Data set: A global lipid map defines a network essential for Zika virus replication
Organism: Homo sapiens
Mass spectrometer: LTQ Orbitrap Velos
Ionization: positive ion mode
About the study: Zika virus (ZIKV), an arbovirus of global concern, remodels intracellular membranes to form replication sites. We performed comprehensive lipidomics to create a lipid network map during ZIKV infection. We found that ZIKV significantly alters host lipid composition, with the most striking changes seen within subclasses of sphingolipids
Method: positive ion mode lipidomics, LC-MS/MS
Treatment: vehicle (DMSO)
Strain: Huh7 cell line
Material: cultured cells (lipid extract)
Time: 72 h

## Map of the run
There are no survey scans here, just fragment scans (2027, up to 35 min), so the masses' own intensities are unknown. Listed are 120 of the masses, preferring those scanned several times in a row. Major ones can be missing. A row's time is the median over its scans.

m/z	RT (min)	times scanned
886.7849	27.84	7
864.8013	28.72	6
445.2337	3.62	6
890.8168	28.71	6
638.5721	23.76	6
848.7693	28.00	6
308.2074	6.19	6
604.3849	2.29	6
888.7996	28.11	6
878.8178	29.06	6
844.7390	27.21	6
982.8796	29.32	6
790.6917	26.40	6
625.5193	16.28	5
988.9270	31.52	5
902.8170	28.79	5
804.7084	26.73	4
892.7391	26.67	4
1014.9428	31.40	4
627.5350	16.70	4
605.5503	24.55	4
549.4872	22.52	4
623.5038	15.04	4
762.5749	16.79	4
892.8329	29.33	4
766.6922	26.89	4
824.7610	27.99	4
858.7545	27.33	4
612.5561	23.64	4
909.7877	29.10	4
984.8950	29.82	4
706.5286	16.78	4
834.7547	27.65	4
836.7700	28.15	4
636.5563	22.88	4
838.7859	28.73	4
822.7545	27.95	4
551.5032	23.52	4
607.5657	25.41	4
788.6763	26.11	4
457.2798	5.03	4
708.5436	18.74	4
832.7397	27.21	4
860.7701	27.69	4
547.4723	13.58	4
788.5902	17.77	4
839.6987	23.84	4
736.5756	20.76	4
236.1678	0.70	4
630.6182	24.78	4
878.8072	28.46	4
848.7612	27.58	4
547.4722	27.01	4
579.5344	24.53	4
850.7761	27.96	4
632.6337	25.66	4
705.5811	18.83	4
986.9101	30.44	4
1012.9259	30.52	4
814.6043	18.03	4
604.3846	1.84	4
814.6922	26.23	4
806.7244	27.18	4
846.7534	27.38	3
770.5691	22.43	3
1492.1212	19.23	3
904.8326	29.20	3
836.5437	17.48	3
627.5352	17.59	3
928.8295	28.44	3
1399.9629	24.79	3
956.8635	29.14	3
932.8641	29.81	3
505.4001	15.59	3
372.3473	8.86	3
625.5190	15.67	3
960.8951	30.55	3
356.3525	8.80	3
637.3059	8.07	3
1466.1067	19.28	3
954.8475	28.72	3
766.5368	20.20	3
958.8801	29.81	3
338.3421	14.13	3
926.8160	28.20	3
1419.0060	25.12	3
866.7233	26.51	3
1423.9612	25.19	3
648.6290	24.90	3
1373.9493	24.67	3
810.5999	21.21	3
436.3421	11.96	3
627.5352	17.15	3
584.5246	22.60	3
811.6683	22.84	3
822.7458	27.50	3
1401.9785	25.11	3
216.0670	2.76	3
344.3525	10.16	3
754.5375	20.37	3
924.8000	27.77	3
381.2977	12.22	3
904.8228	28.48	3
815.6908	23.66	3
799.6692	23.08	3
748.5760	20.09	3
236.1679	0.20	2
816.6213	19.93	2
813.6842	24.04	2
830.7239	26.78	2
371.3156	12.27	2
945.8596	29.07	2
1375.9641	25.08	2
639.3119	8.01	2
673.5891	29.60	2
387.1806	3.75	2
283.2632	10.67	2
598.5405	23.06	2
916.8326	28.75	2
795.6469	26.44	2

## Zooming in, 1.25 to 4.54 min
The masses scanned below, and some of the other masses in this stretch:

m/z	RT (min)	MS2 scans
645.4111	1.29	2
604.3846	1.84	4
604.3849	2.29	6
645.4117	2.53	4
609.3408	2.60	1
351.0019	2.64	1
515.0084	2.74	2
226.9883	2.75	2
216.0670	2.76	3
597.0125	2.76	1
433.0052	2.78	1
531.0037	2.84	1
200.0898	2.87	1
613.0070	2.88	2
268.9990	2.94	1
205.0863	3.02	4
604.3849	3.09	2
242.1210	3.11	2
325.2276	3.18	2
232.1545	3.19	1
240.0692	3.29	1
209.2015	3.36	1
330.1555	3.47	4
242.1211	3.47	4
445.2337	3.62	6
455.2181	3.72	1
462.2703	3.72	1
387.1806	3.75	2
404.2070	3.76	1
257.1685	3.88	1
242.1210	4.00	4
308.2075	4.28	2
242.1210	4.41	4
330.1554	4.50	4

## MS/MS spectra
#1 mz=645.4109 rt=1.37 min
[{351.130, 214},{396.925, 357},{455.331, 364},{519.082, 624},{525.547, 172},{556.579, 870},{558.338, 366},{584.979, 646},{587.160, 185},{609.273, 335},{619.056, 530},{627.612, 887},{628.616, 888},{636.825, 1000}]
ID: Tentative composition C36H57N2O8+. This ion alone may not settle the call. Much of the strong signal is not assigned to this ion.

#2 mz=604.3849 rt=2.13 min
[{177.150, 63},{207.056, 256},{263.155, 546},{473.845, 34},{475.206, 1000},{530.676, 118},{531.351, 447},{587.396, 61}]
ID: Ion formula C34H54NO8+; adduct and structure open. A better scan would help confirm this. Much of the strong signal is not assigned to this ion.

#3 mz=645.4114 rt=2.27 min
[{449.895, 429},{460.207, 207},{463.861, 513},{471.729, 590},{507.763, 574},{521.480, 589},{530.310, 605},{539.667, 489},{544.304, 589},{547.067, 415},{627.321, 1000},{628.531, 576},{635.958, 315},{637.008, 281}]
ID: Ion formula C36H57N2O8+; adduct and structure open. This ion alone may not settle the call. Much of the strong signal is not assigned to this ion.

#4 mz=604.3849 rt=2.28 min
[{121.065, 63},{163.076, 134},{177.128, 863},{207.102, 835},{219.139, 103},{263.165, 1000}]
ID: Assigned product ions: 263.165 C16H23O3+, 207.102 C12H15O3+, 177.128 C12H17O+, 163.076 C10H11O2+. Likely Cc1cc(CCC(=O)OCCOCCOCCOC(=O)CCc2cc(C)c(O)c(C(C)(C)C)c2)cc(C(C)(C)C)c1O (C34H50O8, [M+NH4]+). Confidence 0.83. Class: Benzene and substituted derivatives.
Structure candidates for C34H50O8 [M+NH4]+, most likely first: Cc1cc(CCC(=O)OCCOCCOCCOC(=O)CCc2cc(C)c(O)c(C(C)(C)C)c2)cc(C(C)(C)C)c1O 0.83 | something else 0.17

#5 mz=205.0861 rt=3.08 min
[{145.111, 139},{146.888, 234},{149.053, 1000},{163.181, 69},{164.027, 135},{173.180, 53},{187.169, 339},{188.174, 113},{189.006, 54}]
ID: Likely inorganic or metal-containing ion. A better scan would help confirm this. Confidence 0.78.

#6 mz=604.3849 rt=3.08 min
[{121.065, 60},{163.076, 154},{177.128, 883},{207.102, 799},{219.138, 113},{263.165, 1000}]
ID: Fragment formulas: 263.165 C16H23O3+, 207.102 C12H15O3+, 177.128 C12H17O+, 163.076 C10H11O2+. Likely Cc1cc(CCC(=O)OCCOCCOCCOC(=O)CCc2cc(C)c(O)c(C(C)(C)C)c2)cc(C(C)(C)C)c1O (C34H50O8, [M+NH4]+). Confidence 0.83. Class: Benzene and substituted derivatives.
Structure candidates for C34H50O8 [M+NH4]+, most likely first: Cc1cc(CCC(=O)OCCOCCOCCOC(=O)CCc2cc(C)c(O)c(C(C)(C)C)c2)cc(C(C)(C)C)c1O 0.83 | something else 0.17

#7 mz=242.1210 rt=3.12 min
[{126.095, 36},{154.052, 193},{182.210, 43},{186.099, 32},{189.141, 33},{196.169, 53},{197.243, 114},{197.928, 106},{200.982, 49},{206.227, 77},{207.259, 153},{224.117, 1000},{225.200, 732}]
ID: Tentative composition C12H20NO2S+. A better scan would help confirm this. Much of the strong signal is not assigned to this ion.

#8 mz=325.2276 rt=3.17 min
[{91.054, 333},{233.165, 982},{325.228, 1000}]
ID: Peaks explained: 233.165 C14H21N2O+, 91.054 C7H7+. Likely Denatonium, CC[N+](CC)(CC(=O)Nc1c(C)cccc1C)Cc1ccccc1 (C21H29N2O, [M]+). Confidence 0.90. Class: Carboxylic acids and derivatives.
Structure candidates for C21H29N2O [M]+, most likely first: Denatonium, CC[N+](CC)(CC(=O)Nc1c(C)cccc1C)Cc1ccccc1 0.90 | something else 0.10

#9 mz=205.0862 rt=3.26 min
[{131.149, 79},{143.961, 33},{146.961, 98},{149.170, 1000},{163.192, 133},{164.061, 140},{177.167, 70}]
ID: Likely inorganic or metal-containing ion. A better scan would help confirm this. Confidence 0.78.

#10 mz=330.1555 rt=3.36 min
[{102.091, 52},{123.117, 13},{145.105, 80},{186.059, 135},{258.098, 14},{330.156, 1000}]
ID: Tentative formulas, best first: C16H28NO2S2+ 0.88. The first would be C16H27NO2S2 as [M+H]+. Assuming C16H28NO2S2+: peaks explained: 186.059 C8H12NO2S+, 145.105 C8H17S+.

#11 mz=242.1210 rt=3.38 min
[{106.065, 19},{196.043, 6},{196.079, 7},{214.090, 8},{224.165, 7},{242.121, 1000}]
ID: Assigned product ions: 214.090 C10H16NO2S+, 106.065 C7H8N+. Ion C12H20NO2S+, likely [M+H]+ of C12H19NO2S; structure open. Confidence 0.84.

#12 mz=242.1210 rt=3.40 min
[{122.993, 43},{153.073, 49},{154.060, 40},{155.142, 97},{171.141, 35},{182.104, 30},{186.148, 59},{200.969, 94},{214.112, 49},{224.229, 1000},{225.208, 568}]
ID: Tentative composition C12H20NO2S+. A better scan would help confirm this. Much of the strong signal is not assigned to this ion.

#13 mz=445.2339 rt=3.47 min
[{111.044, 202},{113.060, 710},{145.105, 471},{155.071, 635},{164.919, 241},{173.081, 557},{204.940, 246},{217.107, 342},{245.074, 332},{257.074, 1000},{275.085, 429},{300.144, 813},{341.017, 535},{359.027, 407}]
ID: Low-mass fragments fit 155.071 C8H11O3+, 113.060 C6H9O2+, 111.044 C6H7O2+.

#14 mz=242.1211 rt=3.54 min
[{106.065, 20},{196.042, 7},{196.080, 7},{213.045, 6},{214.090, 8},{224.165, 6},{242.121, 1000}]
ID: Ion C12H20NO2S+, likely [M+H]+ of C12H19NO2S; structure open. Confidence 0.76. Class: Benzene and substituted derivatives. A better scan would help confirm this.

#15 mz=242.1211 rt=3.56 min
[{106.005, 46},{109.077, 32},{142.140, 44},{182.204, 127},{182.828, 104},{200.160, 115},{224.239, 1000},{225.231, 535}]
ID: Tentative composition C12H20NO2S+. A better scan would help confirm this. Much of the strong signal is not assigned to this ion.

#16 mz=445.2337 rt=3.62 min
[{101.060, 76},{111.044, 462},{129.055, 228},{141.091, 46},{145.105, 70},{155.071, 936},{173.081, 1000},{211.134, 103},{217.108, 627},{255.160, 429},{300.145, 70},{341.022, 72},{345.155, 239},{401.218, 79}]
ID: Tentative formulas, best first: C24H33N2O6+ 0.47. Low-mass fragments fit 173.081 C8H13O4+, 155.071 C8H11O3+, 129.055 C6H9O3+, 111.044 C6H7O2+, 101.060 C5H9O2+.

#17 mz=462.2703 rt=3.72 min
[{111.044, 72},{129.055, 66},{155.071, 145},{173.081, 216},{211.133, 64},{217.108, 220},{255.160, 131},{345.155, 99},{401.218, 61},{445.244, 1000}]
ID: Assigned ions: 445.244 C22H37O9+, 217.108 C10H17O5+, 173.081 C8H13O4+. Ion C22H40NO9+, likely [M+NH4]+ of C22H36O9; structure open. Confidence 0.82.

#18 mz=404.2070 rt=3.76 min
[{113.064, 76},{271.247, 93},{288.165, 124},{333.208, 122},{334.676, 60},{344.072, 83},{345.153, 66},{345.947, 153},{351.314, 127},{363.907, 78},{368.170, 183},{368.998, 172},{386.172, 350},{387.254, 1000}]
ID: Tentative composition C22H30NO6+. Much of the strong signal is not assigned to this ion.

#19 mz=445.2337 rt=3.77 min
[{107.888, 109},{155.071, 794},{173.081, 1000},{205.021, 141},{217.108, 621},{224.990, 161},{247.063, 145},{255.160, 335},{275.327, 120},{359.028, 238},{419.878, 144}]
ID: Likely siloxane background ion. A better scan would help confirm this. Confidence 0.93.

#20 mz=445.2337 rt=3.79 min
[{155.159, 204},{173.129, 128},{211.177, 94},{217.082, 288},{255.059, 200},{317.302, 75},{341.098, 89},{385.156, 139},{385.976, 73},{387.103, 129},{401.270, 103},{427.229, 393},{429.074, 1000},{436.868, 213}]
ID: Likely siloxane background ion. A better scan would help confirm this. Confidence 0.93.

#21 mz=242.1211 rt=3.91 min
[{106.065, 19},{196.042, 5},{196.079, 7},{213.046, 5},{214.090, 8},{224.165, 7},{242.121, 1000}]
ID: Ion C12H20NO2S+, likely [M+H]+ of C12H19NO2S; structure open. Confidence 0.80. Class: Benzene and substituted derivatives. A better scan would help confirm this.

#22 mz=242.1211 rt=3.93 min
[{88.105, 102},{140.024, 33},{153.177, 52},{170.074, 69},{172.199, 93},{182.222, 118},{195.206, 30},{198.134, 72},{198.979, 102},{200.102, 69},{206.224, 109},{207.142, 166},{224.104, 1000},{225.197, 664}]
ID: Tentative composition C12H20NO2S+. A better scan would help confirm this. Much of the strong signal is not assigned to this ion.

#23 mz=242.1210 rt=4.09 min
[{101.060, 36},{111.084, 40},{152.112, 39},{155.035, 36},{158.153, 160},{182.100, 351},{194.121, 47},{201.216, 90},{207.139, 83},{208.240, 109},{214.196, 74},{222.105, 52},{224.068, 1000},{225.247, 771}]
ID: Tentative composition C12H20NO2S+. A better scan would help confirm this. Much of the strong signal is not assigned to this ion.

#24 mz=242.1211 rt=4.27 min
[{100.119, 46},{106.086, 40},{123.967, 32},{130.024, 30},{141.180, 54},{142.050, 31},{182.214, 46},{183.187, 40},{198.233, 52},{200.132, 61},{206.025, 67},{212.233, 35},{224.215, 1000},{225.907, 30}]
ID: Tentative composition C12H20NO2S+. A better scan would help confirm this. Much of the strong signal is not assigned to this ion.

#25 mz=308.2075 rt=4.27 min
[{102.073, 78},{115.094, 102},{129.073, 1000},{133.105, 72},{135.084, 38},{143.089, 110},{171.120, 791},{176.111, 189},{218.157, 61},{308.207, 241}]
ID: Tentative formulas, best first: C15H34NOS2+ 0.08.

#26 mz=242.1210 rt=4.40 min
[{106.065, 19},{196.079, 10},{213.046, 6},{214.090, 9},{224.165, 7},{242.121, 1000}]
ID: Fragments: 214.090 C10H16NO2S+, 196.079 C10H14NOS+, 106.065 C7H8N+. Ion C12H20NO2S+, likely [M+H]+ of C12H19NO2S; structure open. Confidence 0.82.

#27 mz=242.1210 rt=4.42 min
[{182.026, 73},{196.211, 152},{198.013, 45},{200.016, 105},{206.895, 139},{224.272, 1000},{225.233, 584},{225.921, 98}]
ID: Tentative composition C12H20NO2S+. A better scan would help confirm this. Much of the strong signal is not assigned to this ion.

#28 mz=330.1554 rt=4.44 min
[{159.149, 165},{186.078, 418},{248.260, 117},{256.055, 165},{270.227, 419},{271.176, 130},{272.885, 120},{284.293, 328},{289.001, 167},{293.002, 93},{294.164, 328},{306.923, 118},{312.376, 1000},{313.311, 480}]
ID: Low-mass fragments fit 159.149 C8H19N2O+.

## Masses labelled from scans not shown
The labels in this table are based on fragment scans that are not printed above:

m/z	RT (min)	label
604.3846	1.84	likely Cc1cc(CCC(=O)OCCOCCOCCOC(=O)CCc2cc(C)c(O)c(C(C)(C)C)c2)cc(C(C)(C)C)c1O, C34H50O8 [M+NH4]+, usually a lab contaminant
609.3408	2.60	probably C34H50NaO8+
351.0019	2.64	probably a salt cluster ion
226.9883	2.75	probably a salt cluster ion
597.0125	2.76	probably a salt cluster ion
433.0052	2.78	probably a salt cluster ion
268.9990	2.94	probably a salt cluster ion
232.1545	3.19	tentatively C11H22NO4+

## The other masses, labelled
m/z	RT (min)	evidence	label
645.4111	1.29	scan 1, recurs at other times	tentatively C36H57N2O8+ (the spectrum may be mixed) (perhaps background, or a peak's tail)
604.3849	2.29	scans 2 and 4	likely Cc1cc(CCC(=O)OCCOCCOCCOC(=O)CCc2cc(C)c(O)c(C(C)(C)C)c2)cc(C(C)(C)C)c1O, C34H50O8 [M+NH4]+, usually a lab contaminant
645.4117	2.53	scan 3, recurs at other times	probably C36H57N2O8+ (the spectrum may be mixed) (perhaps background, or a peak's tail)
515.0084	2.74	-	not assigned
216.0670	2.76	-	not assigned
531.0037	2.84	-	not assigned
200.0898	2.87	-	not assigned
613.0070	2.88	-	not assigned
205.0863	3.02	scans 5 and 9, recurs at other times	probably an inorganic or metal-containing ion (perhaps background, or a peak's tail)
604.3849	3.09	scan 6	likely Cc1cc(CCC(=O)OCCOCCOCCOC(=O)CCc2cc(C)c(O)c(C(C)(C)C)c2)cc(C(C)(C)C)c1O, C34H50O8 [M+NH4]+, usually a lab contaminant
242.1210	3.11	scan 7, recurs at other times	tentatively C12H20NO2S+ (the spectrum may be mixed) (perhaps background, or a peak's tail)
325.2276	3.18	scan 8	likely Denatonium, C21H29N2O [M]+, usually a lab contaminant
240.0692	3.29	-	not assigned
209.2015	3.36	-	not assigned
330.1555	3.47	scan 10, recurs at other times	not assigned (perhaps background, or a peak's tail)
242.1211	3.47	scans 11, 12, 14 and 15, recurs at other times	probably C12H19NO2S [M+H]+ (perhaps background, or a peak's tail)
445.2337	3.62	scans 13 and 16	not assigned
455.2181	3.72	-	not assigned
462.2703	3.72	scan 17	probably C22H36O9 [M+NH4]+
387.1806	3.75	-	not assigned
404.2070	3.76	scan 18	tentatively C22H30NO6+ (the spectrum may be mixed)
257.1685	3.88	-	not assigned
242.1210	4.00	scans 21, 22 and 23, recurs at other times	probably C12H19NO2S [M+H]+ (perhaps background, or a peak's tail)
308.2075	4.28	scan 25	not assigned
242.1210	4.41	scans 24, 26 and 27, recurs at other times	probably C12H19NO2S [M+H]+ (perhaps background, or a peak's tail)
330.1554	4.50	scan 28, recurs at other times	not assigned (perhaps background, or a peak's tail)